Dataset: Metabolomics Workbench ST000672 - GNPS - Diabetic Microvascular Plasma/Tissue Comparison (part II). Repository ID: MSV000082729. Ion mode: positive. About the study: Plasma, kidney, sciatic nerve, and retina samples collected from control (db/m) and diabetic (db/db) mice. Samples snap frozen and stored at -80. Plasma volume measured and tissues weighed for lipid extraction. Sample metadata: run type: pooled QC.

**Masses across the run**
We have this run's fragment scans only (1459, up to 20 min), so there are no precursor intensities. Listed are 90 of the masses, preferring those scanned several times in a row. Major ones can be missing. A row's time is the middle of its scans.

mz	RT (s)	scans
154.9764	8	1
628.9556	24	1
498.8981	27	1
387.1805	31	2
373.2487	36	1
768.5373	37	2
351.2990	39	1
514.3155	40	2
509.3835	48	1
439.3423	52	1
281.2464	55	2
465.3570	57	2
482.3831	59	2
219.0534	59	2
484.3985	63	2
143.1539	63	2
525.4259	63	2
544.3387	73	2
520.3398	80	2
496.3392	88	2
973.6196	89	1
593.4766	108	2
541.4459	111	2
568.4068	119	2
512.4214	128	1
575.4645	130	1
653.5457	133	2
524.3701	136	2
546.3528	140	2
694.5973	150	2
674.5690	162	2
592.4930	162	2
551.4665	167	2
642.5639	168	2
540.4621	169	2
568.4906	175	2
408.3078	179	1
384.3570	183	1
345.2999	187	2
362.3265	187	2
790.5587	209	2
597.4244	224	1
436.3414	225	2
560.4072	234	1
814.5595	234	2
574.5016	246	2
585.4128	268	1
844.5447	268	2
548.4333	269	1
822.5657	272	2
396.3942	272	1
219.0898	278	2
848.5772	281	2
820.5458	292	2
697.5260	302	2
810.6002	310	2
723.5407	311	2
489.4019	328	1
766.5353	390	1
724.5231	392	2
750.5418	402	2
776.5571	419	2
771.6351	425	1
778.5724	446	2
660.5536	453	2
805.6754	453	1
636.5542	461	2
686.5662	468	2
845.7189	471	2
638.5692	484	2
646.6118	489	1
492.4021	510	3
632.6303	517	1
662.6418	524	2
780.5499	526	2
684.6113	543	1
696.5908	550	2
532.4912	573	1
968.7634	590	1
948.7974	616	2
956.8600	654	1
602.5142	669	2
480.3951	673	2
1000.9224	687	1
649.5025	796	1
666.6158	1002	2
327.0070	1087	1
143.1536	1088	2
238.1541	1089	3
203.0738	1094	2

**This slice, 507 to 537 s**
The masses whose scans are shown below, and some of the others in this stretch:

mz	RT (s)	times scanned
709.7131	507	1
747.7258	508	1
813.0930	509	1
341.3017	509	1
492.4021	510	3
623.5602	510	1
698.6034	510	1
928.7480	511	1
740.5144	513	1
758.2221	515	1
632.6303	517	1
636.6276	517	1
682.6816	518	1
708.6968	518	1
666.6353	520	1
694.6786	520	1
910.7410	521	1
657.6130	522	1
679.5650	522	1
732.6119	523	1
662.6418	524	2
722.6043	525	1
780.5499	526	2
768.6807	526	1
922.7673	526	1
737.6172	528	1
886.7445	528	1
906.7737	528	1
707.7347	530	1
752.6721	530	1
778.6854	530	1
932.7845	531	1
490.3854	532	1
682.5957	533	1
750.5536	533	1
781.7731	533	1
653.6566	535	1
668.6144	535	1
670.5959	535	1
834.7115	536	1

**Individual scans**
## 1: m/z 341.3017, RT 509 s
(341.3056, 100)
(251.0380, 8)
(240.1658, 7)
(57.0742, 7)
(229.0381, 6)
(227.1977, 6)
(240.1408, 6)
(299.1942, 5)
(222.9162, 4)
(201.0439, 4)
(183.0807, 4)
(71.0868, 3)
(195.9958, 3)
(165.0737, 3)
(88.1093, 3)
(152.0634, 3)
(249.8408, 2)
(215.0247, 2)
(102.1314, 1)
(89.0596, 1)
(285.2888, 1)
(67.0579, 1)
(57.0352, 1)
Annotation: Best ion formula, uncertain: C21H41O3+. Possibly formed in the source.

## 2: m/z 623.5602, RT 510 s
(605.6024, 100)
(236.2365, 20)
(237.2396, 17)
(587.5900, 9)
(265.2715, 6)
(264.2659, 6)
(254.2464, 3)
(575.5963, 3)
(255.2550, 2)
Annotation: Ion formula C39H75O5+; adduct and structure open. Much of the strong signal is not assigned to this ion.

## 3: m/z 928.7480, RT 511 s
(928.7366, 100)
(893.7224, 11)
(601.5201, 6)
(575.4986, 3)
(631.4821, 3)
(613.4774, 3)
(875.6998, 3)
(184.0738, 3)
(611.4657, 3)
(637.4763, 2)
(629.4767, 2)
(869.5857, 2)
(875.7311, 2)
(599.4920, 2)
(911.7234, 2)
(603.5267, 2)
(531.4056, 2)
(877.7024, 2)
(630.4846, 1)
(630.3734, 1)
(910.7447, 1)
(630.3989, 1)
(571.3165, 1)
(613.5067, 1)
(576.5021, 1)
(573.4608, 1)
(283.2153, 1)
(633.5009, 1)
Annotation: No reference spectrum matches. No confident formula. Neutral losses: NH3 to 911.7234, H2O to 910.7447.

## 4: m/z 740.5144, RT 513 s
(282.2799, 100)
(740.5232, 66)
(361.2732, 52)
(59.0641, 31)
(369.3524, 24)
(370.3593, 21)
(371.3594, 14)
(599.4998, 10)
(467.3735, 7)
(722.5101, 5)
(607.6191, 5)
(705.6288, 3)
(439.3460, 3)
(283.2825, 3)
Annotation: Best ion formula, uncertain: C39H76NNaO8P+. This ion alone may not settle the call. (p = 0.52).
Peak assignments: 282.2799 C18H36NO+; 369.3524 C27H45+; 599.4998 C37H68NaO4+; 722.5101 C39H74NNaO7P+ (H2O lost); 740.5232 precursor

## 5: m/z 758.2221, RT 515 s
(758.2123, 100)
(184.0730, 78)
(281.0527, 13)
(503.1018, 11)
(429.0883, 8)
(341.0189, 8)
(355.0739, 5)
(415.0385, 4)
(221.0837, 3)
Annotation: Reads as siloxane background ion. (p = 0.95)

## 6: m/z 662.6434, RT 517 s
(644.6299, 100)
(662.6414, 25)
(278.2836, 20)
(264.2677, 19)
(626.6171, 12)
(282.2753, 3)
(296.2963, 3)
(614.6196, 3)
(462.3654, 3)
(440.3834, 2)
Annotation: Best ion formula, uncertain: C43H84NO3+. A better scan would help confirm this.

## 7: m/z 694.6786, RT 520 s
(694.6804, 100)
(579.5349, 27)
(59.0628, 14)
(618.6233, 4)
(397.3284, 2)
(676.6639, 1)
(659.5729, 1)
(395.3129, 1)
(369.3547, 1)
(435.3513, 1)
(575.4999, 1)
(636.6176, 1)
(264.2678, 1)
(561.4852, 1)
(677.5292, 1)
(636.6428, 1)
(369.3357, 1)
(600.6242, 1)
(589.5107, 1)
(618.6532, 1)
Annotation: Reads as inorganic or metal-containing ion. (p = 0.80)

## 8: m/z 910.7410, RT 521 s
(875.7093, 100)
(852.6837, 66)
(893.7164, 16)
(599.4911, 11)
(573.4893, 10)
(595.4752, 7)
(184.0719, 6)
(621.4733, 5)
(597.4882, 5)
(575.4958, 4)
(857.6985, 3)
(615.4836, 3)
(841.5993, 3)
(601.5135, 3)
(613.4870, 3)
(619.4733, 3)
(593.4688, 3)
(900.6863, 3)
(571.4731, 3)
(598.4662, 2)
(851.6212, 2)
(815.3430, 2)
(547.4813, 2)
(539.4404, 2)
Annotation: Best ion formula, uncertain: C55H101NNaO7+. This ion alone may not settle the call. (p = 0.58).
Peak assignments: 599.4911 C35H67O7+; 852.6837 C52H93NaO7+•; 893.7164 C55H98NaO7+ (NH3 lost)

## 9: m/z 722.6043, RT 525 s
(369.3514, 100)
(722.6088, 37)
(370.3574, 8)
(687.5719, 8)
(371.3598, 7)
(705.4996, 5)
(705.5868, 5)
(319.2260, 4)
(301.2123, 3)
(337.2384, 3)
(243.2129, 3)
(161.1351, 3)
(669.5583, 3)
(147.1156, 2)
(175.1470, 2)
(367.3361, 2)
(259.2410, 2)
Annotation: C47H80NO4+; most likely C47H76O4 as [M+NH4]+. No structure assigned. (p = 0.80). Class: Steroids and steroid derivatives.
Peak assignments: 369.3514 C27H45+; 687.5719 C47H75O3+ (H2O + NH3 lost); 705.5868 C47H77O4+ (NH3 lost); 722.6088 precursor

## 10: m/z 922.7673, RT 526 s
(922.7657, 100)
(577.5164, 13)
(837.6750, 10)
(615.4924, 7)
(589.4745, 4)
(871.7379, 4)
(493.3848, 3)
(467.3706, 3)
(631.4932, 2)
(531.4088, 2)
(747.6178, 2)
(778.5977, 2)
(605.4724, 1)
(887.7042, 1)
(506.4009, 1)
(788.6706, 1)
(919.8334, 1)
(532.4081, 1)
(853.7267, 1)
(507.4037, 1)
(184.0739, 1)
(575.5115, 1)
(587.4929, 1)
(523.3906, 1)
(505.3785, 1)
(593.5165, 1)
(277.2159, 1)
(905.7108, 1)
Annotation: Best ion formula, uncertain: C55H104NO9+.

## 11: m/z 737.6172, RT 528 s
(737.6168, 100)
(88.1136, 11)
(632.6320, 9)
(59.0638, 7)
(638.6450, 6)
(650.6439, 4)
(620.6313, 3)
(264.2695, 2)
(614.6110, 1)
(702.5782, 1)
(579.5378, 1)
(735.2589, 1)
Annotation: Best ion formula, uncertain: C47H81N2O4+. This ion alone may not settle the call.

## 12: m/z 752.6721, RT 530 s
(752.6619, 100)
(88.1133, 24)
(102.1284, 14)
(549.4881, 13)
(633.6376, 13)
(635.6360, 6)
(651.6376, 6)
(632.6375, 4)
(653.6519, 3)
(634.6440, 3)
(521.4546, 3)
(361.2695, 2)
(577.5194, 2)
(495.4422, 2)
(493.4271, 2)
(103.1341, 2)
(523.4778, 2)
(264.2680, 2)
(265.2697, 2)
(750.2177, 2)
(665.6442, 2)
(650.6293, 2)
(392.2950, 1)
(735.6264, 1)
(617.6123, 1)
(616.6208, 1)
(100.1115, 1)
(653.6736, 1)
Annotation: Best ion formula, uncertain: C46H90NO6+.

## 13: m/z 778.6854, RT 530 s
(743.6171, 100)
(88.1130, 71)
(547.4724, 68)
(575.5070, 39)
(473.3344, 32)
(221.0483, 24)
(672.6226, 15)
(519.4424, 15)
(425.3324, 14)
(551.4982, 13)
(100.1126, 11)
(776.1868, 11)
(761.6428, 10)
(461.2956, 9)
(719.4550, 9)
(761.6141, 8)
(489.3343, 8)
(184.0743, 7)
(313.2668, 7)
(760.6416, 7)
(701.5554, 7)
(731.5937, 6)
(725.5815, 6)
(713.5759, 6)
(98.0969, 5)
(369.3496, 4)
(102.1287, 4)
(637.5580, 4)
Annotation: Best ion formula, uncertain: C48H92NO6+.

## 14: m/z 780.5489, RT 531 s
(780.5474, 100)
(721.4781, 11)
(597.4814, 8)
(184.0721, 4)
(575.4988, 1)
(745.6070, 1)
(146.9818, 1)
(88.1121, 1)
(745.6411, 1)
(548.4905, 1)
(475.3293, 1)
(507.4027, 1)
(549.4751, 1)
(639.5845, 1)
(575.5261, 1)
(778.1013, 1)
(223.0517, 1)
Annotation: Likely the lipid PC 34:2 (C42H80NO8P, [M+Na]+). This ion alone may not settle the call. (p = 0.80).
Peak assignments: 88.1121 C5H14N+; 146.9818 C2H5NaO4P+; 639.5845 C40H80O3P+; 721.4781 C39H71NaO8P+ (C3H9N lost); 780.5474 precursor

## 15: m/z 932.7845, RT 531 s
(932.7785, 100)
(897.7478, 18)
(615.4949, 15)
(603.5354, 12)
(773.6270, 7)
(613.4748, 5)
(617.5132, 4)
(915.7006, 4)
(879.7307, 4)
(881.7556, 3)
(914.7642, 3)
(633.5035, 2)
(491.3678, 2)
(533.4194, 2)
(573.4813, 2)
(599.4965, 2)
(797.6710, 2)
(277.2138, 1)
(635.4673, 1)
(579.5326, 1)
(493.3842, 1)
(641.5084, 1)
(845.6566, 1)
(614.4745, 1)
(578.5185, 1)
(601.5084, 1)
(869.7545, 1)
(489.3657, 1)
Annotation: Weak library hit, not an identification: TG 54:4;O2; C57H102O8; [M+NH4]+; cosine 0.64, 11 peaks. No confident formula. Neutral losses: H2O + NH3 to 897.7478.

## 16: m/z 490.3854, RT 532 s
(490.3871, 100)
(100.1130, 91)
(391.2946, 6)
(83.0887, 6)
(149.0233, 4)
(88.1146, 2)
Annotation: C30H52NO4+; most likely C30H51NO4 as [M+H]+. No structure assigned. (p = 0.87).
Peak assignments: 100.1130 C6H14N+; 149.0233 C8H5O3+; 490.3871 precursor

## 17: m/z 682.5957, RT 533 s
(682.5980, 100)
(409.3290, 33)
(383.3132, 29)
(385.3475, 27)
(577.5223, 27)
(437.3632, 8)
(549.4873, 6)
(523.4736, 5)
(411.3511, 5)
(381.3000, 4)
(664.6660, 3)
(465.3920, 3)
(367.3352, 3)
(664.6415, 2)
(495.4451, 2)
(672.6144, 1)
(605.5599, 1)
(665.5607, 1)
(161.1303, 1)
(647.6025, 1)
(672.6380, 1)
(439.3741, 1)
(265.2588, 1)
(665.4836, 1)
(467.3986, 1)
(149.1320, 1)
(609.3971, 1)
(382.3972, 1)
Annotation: Best ion formula, uncertain: C41H80NO6+. A better scan would help confirm this.

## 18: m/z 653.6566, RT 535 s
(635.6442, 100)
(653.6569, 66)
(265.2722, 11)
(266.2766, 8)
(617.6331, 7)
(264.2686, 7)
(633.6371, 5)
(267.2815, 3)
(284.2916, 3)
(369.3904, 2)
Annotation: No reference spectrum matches. Ranked ion formulas (unconfirmed): C41H85N2O3+, score 0.75. The first would be C41H84N2O3 as [M+H]+. Assuming C41H85N2O3+: fragment formulas: 635.6442 C41H83N2O2+, 617.6331 C41H81N2O+, 264.2686 C18H34N+.

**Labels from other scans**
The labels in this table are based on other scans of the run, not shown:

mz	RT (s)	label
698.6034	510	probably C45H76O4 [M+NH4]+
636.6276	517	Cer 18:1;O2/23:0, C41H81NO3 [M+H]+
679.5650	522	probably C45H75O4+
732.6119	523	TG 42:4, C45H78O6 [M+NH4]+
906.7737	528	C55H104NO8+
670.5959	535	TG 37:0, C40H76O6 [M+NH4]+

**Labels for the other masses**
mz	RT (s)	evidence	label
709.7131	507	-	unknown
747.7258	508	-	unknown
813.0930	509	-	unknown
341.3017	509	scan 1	tentatively C21H41O3+
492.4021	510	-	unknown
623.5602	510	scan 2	probably C39H75O5+ (the spectrum may be mixed)
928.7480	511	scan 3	unknown
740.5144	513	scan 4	tentatively C39H76NNaO8P+
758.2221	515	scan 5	probably a siloxane background ion
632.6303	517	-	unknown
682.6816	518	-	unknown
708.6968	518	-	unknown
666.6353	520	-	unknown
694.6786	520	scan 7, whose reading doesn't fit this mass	unknown
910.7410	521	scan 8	tentatively C55H101NNaO7+
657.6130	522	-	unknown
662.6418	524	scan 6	tentatively C43H84NO3+
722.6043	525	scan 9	probably C47H76O4 [M+NH4]+
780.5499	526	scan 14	likely PC 34:2, C42H80NO8P [M+Na]+
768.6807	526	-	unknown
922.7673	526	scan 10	tentatively C55H104NO9+
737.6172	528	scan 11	tentatively C47H81N2O4+
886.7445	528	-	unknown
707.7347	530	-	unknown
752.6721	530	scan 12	tentatively C46H90NO6+
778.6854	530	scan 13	tentatively C48H92NO6+
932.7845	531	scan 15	unknown
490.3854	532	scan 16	probably C30H51NO4 [M+H]+
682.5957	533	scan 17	tentatively C41H80NO6+
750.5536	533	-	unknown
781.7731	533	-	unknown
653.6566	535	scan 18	unknown
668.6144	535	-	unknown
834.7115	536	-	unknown